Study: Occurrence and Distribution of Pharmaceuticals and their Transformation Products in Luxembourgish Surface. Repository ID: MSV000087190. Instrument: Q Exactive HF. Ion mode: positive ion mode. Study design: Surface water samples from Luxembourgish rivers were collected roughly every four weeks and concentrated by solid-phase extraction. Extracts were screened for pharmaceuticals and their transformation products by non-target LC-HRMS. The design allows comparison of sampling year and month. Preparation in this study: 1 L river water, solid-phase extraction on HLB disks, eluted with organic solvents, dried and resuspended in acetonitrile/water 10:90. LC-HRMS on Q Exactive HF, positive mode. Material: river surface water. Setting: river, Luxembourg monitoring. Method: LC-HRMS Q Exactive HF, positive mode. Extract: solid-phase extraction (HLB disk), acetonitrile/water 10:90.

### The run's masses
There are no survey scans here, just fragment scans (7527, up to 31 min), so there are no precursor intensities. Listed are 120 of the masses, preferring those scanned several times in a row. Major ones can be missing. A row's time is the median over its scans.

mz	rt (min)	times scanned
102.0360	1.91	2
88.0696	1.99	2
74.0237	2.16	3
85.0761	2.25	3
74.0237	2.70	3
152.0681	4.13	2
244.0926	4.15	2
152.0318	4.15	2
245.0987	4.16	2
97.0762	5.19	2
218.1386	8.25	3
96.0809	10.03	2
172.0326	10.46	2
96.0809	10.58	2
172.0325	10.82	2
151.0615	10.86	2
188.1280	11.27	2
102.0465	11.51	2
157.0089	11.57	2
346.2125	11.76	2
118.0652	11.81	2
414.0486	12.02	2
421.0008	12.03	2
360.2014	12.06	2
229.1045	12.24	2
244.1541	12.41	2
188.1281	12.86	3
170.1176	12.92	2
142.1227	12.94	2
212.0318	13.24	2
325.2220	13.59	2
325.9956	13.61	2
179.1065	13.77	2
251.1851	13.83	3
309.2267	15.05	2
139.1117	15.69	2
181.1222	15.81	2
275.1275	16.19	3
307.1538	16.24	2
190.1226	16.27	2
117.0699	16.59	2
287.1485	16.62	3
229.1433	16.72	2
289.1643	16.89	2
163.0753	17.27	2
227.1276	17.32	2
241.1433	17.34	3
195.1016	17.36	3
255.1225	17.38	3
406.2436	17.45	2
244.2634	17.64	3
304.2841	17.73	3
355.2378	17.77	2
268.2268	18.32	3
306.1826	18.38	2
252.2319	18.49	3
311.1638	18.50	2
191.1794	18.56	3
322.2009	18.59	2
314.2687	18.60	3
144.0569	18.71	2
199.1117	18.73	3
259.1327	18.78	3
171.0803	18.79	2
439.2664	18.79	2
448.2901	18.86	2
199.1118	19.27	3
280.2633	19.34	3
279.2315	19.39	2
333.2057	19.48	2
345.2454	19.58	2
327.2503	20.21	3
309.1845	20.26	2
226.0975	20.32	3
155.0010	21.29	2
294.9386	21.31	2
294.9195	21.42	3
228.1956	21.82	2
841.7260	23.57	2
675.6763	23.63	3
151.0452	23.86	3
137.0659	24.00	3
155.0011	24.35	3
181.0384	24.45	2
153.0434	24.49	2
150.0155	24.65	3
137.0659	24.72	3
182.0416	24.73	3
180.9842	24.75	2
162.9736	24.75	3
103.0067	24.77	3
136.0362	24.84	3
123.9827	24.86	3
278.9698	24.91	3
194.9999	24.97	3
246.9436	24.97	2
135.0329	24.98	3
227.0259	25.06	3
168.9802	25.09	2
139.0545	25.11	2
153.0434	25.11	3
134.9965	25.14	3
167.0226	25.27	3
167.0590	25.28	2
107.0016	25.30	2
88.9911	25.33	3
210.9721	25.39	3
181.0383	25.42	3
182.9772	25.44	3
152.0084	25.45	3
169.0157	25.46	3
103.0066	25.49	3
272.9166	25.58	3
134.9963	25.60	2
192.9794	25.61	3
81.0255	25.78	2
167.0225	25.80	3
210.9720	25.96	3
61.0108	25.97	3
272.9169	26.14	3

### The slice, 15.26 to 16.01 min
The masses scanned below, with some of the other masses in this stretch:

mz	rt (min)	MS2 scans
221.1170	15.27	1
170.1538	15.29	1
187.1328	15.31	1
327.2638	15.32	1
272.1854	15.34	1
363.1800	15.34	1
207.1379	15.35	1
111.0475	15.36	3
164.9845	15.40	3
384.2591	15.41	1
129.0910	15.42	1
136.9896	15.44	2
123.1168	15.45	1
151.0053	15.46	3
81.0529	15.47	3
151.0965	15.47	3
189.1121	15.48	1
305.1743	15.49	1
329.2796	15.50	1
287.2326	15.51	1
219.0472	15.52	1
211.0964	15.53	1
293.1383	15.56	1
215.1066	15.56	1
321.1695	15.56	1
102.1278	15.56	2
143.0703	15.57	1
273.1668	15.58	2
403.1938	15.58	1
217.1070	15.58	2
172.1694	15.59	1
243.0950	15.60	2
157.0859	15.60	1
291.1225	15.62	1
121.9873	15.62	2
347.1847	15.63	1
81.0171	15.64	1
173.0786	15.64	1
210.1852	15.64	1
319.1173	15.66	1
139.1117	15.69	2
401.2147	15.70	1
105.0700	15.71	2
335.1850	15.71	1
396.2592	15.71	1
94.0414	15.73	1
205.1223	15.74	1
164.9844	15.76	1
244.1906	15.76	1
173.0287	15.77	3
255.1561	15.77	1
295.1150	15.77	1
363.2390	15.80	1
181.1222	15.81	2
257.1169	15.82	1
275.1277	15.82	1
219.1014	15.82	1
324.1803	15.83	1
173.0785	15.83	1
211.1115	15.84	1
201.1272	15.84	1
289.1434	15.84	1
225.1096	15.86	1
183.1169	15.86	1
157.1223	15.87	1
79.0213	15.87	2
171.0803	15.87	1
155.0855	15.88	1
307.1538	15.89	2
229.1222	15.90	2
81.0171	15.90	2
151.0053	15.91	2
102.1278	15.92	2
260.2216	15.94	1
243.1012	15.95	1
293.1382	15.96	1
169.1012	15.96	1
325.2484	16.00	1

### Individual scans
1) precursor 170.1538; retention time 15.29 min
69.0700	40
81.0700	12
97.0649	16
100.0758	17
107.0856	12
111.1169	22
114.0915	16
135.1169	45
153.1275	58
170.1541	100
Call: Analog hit: 10-Hydroxydecanoic acid | O=C(O)CCCCCCCCCO | [M+H-H2O]+ | delta -0.9840 | +HN -O. Ion formula C10H20NO+. Likely change: O replaced by NH (such as acid to amide). The formula is firmer than the structure.
Fragment ions: 170.1541 precursor; 153.1275 C10H17O+ loss of NH3; 135.1169 C10H15+ loss of H2O + NH3; 114.0915 C6H12NO+ loss of C4H8; 111.1169 C8H15+ loss of C2H5NO; 107.0856 C8H11+; 100.0758 C5H10NO+ loss of C5H10; 97.0649 C6H9O+ loss of C4H11N; 81.0700 C6H9+ loss of C4H11NO; 69.0700 C5H9+ loss of C5H11NO

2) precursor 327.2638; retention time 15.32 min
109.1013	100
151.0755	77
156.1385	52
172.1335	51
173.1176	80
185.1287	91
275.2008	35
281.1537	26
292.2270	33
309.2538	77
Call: Ion C18H35N2O3+, likely [M+H]+ of C18H34N2O3; structure open.
Fragment ions: 309.2538 C18H33N2O2+ loss of H2O; 292.2270 C18H30NO2+ loss of H2O + NH3; 185.1287 C9H17N2O2+ loss of C9H18O; 173.1176 C9H17O3+ loss of C9H18N2; 172.1335 C9H18NO2+ loss of C9H17NO; 156.1385 C9H18NO+ loss of C9H17NO2; 151.0755 C9H11O2+; 109.1013 C8H13+

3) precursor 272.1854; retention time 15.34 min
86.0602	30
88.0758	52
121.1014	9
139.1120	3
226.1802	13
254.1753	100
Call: Ion C14H26NO4+, likely [M+H]+ of C14H25NO4; structure open. Class: Fatty Acyls.
Fragment ions: 254.1753 C14H24NO3+ loss of H2O; 226.1802 C13H24NO2+ loss of CH2O2; 121.1014 C9H13+ loss of C5H13NO4; 88.0758 C4H10NO+ loss of C10H16O3; 86.0602 C4H8NO+ loss of C10H18O3
Candidates for C14H25NO4 [M+H]+, with the chance of each: 16% O=C(O)CCCCCCCCC(=O)N1CCOCC1 (in silico); 84% none of these

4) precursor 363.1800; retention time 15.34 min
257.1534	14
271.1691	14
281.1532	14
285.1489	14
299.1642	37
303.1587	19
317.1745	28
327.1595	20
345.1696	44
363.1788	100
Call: Ion C20H27O6+, likely [M+H]+ of C20H26O6; structure open.
Fragment ions: 363.1788 precursor; 345.1696 C20H25O5+ loss of H2O; 327.1595 C20H23O4+ loss of 2 H2O; 317.1745 C19H25O4+ loss of CH2O2; 303.1587 C18H23O4+ loss of C2H4O2; 299.1642 C19H23O3+ loss of CH2O2 + H2O; 285.1489 C18H21O3+ loss of C2H6O3; 281.1532 C19H21O2+; 271.1691 C18H23O2+ loss of C2H4O4; 257.1534 C17H21O2+ loss of C3H6O4

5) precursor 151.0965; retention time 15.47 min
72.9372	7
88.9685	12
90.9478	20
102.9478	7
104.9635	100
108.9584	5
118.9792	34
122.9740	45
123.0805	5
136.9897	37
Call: Ion C6H15O4+, likely [M+H]+ of C6H14O4; structure open. Some main peaks are unassigned, so the spectrum may be mixed.

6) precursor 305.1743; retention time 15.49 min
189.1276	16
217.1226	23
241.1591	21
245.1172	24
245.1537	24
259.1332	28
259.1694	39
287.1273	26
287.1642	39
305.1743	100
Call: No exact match. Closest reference: parthenolide, C=C1C(=O)OC2C1CCC(C)=CCCC1(C)OC21 ([M+H]+ 249.1485), shifted by +56.0262 (+C3H4O). Formula C18H24O4, [M+H]+. The formula is firmer than the structure.
Fragment ions: 305.1743 precursor; 287.1642 C18H23O3+ loss of H2O; 259.1694 C17H23O2+ loss of CH2O2; 259.1332 C16H19O3+ loss of C2H6O; 245.1537 C16H21O2+ loss of C2H4O2; 245.1172 C15H17O3+ loss of C3H8O; 241.1591 C17H21O+ loss of CH2O2 + H2O; 217.1226 C14H17O2+ loss of C4H8O2; 189.1276 C13H17O+ loss of C5H8O3

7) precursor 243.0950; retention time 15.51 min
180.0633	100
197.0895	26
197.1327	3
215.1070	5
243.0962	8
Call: Tentative composition C8H14F3N2O3+. Class: Carboxylic acids and derivatives. A better scan would help confirm this.
Fragment ions: 243.0962 precursor; 197.0895 C7H12F3N2O+ loss of CH2O2; 180.0633 C7H9F3NO+ loss of CH5NO2
Candidates for C8H13F3N2O3 [M+H]+, with the chance of each: 28% N(6)-trifluoroacetyl-lysine, NC(CCCCNC(=O)C(F)(F)F)C(=O)O; 72% none of these

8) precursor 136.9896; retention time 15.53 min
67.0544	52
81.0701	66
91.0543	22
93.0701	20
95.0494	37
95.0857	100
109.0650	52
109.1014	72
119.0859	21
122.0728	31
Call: Probably not a sample metabolite as such: iron adduct ion, FeC2H9O3+. A better scan would help confirm this.

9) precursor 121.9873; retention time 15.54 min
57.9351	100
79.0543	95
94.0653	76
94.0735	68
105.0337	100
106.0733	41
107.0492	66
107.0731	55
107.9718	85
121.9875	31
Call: No formula scored well. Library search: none.

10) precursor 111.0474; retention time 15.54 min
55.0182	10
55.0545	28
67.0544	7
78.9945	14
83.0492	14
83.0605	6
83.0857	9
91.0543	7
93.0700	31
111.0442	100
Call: No formula scored well. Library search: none.

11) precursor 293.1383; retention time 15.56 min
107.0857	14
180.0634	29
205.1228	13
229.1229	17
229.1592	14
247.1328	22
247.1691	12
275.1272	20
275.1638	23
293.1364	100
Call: Precursor loses H2O to 275.1272, CH2O2 to 247.1328, CH2O2 + H2O to 229.1229. Small ions: 107.0857 C8H11+. No formula scored well. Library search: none.

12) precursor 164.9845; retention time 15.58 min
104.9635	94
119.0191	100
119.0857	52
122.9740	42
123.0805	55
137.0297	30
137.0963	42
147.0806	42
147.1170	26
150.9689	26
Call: Probably not a sample metabolite as such: iron adduct ion, FeC3H9O4+. A better scan would help confirm this.

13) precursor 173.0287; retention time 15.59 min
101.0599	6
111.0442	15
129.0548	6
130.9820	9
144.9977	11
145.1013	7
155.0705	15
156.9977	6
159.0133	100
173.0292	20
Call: Precursor loses C2H4 to 144.9977. Small ions: 111.0442 C6H7O2+, 101.0599 C5H9O2+. No formula scored well. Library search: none.

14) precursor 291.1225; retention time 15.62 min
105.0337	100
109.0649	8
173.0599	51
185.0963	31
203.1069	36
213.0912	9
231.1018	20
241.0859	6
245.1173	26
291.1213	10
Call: Ion C16H19O5+, likely [M+H]+ of C16H18O5; structure open.
Fragment ions: 291.1213 precursor; 245.1173 C15H17O3+ loss of CH2O2; 241.0859 C15H13O3+; 231.1018 C14H15O3+ loss of C2H4O2; 213.0912 C14H13O2+ loss of C2H6O3; 203.1069 C13H15O2+ loss of C3H4O3; 185.0963 C13H13O+ loss of C3H6O4; 173.0599 C11H9O2+ loss of C5H10O3; 109.0649 C7H9O+ loss of C9H10O4; 105.0337 C7H5O+ loss of C9H14O4

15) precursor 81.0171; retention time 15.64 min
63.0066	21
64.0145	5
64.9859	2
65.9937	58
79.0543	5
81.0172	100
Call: Precursor loses H2O to 63.0066. No formula scored well. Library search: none.

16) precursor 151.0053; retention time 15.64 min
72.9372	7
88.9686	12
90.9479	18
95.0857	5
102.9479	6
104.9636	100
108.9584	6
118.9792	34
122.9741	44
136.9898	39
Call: Likely inorganic or metal-containing ion.

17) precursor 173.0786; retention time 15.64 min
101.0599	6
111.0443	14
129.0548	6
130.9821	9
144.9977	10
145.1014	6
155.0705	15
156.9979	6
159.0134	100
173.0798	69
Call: Tentative composition C6H14NaO4+. Another ion of the same compound would help confirm this.

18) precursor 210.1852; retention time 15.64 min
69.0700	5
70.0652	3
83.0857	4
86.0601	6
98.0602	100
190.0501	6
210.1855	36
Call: Ion formula C13H24NO+; adduct and structure open. Class: Pyrrolidines.
Fragment ions: 210.1855 precursor; 98.0602 C5H8NO+ loss of C8H16; 86.0601 C4H8NO+ loss of C9H16; 69.0700 C5H9+ loss of C8H15NO

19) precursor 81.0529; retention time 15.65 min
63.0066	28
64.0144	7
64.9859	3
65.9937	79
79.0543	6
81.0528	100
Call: Tentative composition C5H6N+. The selected precursor is its M+1 isotope peak.

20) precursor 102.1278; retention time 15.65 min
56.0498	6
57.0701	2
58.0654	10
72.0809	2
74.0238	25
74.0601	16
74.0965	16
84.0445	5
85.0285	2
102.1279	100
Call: Ion C6H16N+, likely [M+H]+ of C6H15N; structure open.

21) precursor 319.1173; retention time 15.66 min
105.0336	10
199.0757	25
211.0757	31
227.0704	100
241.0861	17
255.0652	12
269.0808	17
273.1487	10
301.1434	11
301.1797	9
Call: Ion C17H19O6+, likely [M+H]+ of C17H18O6; structure open.
Fragment ions: 269.0808 C16H13O4+; 255.0652 C15H11O4+; 241.0861 C15H13O3+ loss of C2H6O3; 227.0704 C14H11O3+ loss of C3H8O3; 211.0757 C14H11O2+ loss of C3H8O4; 199.0757 C13H11O2+ loss of C4H8O4; 105.0336 C7H5O+

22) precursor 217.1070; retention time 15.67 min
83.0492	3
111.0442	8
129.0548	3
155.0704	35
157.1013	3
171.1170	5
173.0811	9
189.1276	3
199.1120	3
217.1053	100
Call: Candidate ion formulas, none certain: C10H17O5+ 0.82. Top candidate: [M+H]+ of C10H16O5. Assuming C10H17O5+: fragments: 173.0811 C8H13O4+, 155.0704 C8H11O3+, 129.0548 C6H9O3+, 111.0442 C6H7O2+, 83.0492 C5H7O+. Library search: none.

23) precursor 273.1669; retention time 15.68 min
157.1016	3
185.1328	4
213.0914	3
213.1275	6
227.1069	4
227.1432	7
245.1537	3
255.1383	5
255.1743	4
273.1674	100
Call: Small ions: 157.1016 C12H13+. No formula scored well. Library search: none.

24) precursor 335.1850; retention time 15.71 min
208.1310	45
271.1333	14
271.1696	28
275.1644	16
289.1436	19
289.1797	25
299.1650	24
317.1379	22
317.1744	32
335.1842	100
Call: Ion formula C19H27O5+; adduct and structure open.
Fragment ions: 335.1842 precursor; 317.1744 C19H25O4+ loss of H2O; 299.1650 C19H23O3+ loss of 2 H2O; 289.1797 C18H25O3+ loss of CH2O2; 289.1436 C17H21O4+ loss of C2H6O; 275.1644 C17H23O3+ loss of C2H4O2; 271.1696 C18H23O2+ loss of CH2O2 + H2O; 271.1333 C17H19O3+

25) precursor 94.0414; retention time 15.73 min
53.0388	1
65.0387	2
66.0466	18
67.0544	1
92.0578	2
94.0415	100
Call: Precursor loses CO to 66.0466. Small ions: 65.0387 C5H5+, 53.0388 C4H5+. No formula scored well. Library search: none.

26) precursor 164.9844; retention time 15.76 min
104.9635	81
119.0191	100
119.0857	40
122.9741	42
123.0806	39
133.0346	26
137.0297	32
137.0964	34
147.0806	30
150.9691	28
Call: Probably not a sample metabolite as such: iron adduct ion, FeC3H9O4+. A better scan would help confirm this.

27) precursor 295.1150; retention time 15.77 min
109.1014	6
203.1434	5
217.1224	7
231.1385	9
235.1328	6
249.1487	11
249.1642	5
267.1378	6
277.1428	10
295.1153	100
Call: Tentative composition C13H20NaO6+. Another ion of the same compound would help confirm this.

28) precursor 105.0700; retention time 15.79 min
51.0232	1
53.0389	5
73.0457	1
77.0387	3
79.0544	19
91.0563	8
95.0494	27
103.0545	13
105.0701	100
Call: Ion formula C8H9+; adduct and structure open.

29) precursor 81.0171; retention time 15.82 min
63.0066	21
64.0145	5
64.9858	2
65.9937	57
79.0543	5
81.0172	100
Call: Precursor loses H2O to 63.0066. No formula scored well. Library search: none.

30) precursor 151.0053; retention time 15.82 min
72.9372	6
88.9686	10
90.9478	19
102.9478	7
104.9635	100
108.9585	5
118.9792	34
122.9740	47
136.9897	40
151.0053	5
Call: Likely inorganic or metal-containing ion.

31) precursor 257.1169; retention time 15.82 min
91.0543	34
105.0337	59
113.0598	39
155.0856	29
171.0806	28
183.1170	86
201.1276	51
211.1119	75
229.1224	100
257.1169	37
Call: Ion formula C16H17O3+; adduct and structure open.
Fragment ions: 257.1169 precursor; 229.1224 C15H17O2+ loss of CO; 211.1119 C15H15O+ loss of CH2O2; 201.1276 C14H17O+ loss of C2O2; 183.1170 C14H15+ loss of C2H2O3; 171.0806 C12H11O+ loss of C4H6O2; 155.0856 C12H11+ loss of C4H6O3; 113.0598 C6H9O2+ loss of C10H8O; 105.0337 C7H5O+ loss of C9H12O2; 91.0543 C7H7+ loss of C9H10O3

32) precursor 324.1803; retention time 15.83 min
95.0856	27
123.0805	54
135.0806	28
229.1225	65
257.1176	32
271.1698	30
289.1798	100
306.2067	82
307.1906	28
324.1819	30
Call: Tentative composition C17H26NO5+.
Fragment ions: 324.1819 precursor; 257.1176 C16H17O3+; 229.1225 C15H17O2+; 135.0806 C9H11O+ loss of C8H15NO4; 123.0805 C8H11O+; 95.0856 C7H11+
Candidates for C17H22O5 [M+NH4]+, with the chance of each: 20% Matricin, CC(=O)OC1CC(C)=C2C=CC(C)(O)C2C2OC(=O)C(C)C12; 5% Gaillardin, C=C1C(=O)OC2C=C(C)C3C(OC(C)=O)CC(C)(O)C3CC12; 3% 1beta-Acetoxy-8-hydroxyeudesma-3,7(11)-dien-8,12-olide, CC(=O)OC1CC=C(C)C2CC3=C(C)C(=O)OC3(O)CC12C; 72% none of these

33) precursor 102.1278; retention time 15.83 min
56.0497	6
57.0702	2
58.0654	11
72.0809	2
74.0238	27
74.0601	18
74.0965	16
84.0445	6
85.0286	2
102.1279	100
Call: Ion C6H16N+, likely [M+H]+ of C6H15N; structure open.

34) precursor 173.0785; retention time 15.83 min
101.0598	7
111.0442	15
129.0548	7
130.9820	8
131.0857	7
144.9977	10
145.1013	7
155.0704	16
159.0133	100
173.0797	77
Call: Tentative composition C6H14NaO4+. Another ion of the same compound would help confirm this.

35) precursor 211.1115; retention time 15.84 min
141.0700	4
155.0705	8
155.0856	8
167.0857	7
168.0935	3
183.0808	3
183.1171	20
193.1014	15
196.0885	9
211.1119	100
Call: Ion formula C15H15O+; adduct and structure open.
Fragment ions: 211.1119 precursor; 196.0885 C14H12O+•; 193.1014 C15H13+ loss of H2O; 183.1171 C14H15+ loss of CO; 183.0808 C13H11O+ loss of C2H4; 168.0935 C13H12+•; 167.0857 C13H11+ loss of C2H4O; 155.0856 C12H11+ loss of C3H4O; 141.0700 C11H9+ loss of C4H6O

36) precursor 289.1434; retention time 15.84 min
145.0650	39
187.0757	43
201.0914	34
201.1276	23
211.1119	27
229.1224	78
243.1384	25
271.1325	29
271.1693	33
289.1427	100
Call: Ion formula C17H21O4+; adduct and structure open.
Fragment ions: 289.1427 precursor; 271.1325 C17H19O3+ loss of H2O; 243.1384 C16H19O2+ loss of CH2O2; 229.1224 C15H17O2+ loss of C2H4O2; 211.1119 C15H15O+ loss of C2H6O3; 201.1276 C14H17O+ loss of C3H4O3; 201.0914 C13H13O2+ loss of C4H8O2; 187.0757 C12H11O2+ loss of C5H10O2; 145.0650 C10H9O+ loss of C7H12O3

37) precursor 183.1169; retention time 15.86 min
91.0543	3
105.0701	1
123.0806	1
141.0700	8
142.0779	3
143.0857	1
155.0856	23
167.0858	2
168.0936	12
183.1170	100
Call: Ion formula C14H15+; adduct and structure open.
Fragment ions: 183.1170 precursor; 168.0936 C13H12+•; 167.0858 C13H11+ loss of CH4; 155.0856 C12H11+ loss of C2H4; 143.0857 C11H11+ loss of C3H4; 142.0779 C11H10+•; 141.0700 C11H9+ loss of C3H6; 105.0701 C8H9+ loss of C6H6; 91.0543 C7H7+ loss of C7H8

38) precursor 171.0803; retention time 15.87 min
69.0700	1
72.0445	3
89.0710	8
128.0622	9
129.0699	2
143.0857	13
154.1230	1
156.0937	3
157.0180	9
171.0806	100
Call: Ion formula C12H11O+; adduct and structure open.

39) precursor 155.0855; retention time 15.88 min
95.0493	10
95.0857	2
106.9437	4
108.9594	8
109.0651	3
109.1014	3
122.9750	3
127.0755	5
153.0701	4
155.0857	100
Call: Tentative composition C12H11+. Possibly formed in the source.

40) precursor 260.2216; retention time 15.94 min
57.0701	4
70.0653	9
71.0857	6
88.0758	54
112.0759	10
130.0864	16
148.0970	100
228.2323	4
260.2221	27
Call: Ion C14H30NO3+, likely [M+H]+ of C14H29NO3; structure open.
Fragment ions: 260.2221 precursor; 148.0970 C6H14NO3+ loss of C8H16; 130.0864 C6H12NO2+ loss of C8H18O; 112.0759 C6H10NO+; 88.0758 C4H10NO+ loss of C10H20O2; 71.0857 C5H11+ loss of C9H19NO3; 70.0653 C4H8N+ loss of C10H22O3; 57.0701 C4H9+

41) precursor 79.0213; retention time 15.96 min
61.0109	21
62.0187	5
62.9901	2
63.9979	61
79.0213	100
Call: [M+H]+ of C2H6OS: Dimethyl sulfoxide, C[S+](C)[O-].
Fragment ions: 79.0213 precursor; 61.0109 C2H5S+ loss of H2O
Candidates for C2H6OS [M+H]+, with the chance of each: 90% Dimethyl sulfoxide, C[S+](C)[O-]; 10% none of these

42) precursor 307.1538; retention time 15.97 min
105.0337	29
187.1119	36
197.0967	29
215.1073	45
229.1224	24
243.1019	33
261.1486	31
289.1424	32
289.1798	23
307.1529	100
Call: Ion formula C17H23O5+; adduct and structure open.
Fragment ions: 307.1529 precursor; 261.1486 C16H21O3+ loss of CH2O2; 243.1019 C15H15O3+; 229.1224 C15H17O2+ loss of C2H6O3; 215.1073 C14H15O2+ loss of C3H8O3; 197.0967 C14H13O+; 187.1119 C13H15O+ loss of C4H8O4; 105.0337 C7H5O+

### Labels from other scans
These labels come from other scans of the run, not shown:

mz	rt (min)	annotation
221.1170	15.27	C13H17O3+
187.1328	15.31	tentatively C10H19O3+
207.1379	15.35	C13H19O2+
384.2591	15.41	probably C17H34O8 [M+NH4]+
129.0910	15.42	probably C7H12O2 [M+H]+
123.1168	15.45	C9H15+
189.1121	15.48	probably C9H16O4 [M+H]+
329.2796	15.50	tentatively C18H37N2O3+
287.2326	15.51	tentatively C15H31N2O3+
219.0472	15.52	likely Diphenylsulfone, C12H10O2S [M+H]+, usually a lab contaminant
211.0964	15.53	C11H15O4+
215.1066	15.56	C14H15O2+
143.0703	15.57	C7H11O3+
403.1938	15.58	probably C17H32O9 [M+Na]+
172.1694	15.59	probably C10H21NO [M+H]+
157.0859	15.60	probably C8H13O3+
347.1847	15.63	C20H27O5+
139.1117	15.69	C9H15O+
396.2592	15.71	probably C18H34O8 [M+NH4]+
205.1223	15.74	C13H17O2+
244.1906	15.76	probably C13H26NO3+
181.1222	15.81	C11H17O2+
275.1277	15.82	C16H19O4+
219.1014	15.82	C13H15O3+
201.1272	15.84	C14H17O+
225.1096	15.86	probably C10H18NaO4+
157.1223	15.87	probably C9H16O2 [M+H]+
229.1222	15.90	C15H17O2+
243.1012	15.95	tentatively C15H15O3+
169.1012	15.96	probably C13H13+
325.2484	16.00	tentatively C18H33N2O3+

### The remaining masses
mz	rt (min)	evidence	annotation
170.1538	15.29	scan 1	C10H20NO+
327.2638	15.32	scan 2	probably C18H34N2O3 [M+H]+
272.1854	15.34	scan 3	probably C14H25NO4 [M+H]+
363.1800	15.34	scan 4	probably C20H26O6 [M+H]+
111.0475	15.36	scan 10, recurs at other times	unknown (perhaps background, or a peak's tail)
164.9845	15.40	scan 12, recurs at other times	probably an iron adduct ion (perhaps background, or a peak's tail)
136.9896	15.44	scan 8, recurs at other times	probably an iron adduct ion (perhaps background, or a peak's tail)
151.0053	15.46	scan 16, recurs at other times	probably an inorganic or metal-containing ion (perhaps background, or a peak's tail)
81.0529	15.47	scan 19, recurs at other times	perhaps an isotope peak of C5H6N+ (perhaps background, or a peak's tail)
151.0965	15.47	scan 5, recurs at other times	probably C6H14O4 [M+H]+ (the spectrum may be mixed) (perhaps background, or a peak's tail)
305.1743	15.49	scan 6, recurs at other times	probably C18H24O4 [M+H]+ (perhaps background, or a peak's tail)
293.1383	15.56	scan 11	unknown
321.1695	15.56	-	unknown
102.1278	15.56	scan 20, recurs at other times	probably C6H15N [M+H]+ (perhaps background, or a peak's tail)
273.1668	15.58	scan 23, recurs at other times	unknown (perhaps background, or a peak's tail)
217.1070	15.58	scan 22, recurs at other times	unknown (perhaps background, or a peak's tail)
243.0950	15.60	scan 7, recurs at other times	tentatively C8H14F3N2O3+ (perhaps background, or a peak's tail)
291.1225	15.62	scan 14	probably C16H18O5 [M+H]+
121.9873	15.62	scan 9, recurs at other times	unknown (perhaps background, or a peak's tail)
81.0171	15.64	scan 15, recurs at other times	unknown (perhaps background, or a peak's tail)
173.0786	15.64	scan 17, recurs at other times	tentatively C6H14NaO4+ (perhaps background, or a peak's tail)
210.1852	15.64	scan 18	C13H24NO+
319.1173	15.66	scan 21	probably C17H18O6 [M+H]+
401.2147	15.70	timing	probably [M+Na]+ of the molecule that gives 396.2592 (C18H34O8)
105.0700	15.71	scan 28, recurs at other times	probably C8H9+ (perhaps background, or a peak's tail)
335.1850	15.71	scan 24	C19H27O5+
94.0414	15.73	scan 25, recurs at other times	unknown (perhaps background, or a peak's tail)
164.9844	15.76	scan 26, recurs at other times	probably an iron adduct ion (perhaps background, or a peak's tail)
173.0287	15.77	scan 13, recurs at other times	unknown (perhaps background, or a peak's tail)
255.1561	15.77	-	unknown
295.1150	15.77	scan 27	tentatively C13H20NaO6+
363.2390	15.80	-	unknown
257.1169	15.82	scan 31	C16H17O3+
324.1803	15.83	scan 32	tentatively C17H26NO5+
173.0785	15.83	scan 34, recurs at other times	tentatively C6H14NaO4+ (perhaps background, or a peak's tail)
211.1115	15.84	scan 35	C15H15O+
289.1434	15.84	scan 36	C17H21O4+
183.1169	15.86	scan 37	C14H15+
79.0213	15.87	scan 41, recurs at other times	Dimethyl sulfoxide, C2H6OS [M+H]+, usually a lab contaminant (perhaps background, or a peak's tail)
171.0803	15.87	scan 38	probably C12H11O+
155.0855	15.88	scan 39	tentatively C12H11+
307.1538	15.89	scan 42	C17H23O5+
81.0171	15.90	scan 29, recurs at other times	unknown (perhaps background, or a peak's tail)
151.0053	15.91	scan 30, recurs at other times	probably an inorganic or metal-containing ion (perhaps background, or a peak's tail)
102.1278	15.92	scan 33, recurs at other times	probably C6H15N [M+H]+ (perhaps background, or a peak's tail)
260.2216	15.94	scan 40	probably C14H29NO3 [M+H]+
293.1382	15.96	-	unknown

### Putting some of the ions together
- At 15.71 min, 2 masses probably come from one molecule, C18H34O8: 396.2592 [M+NH4]+ and 401.2147 [M+Na]+.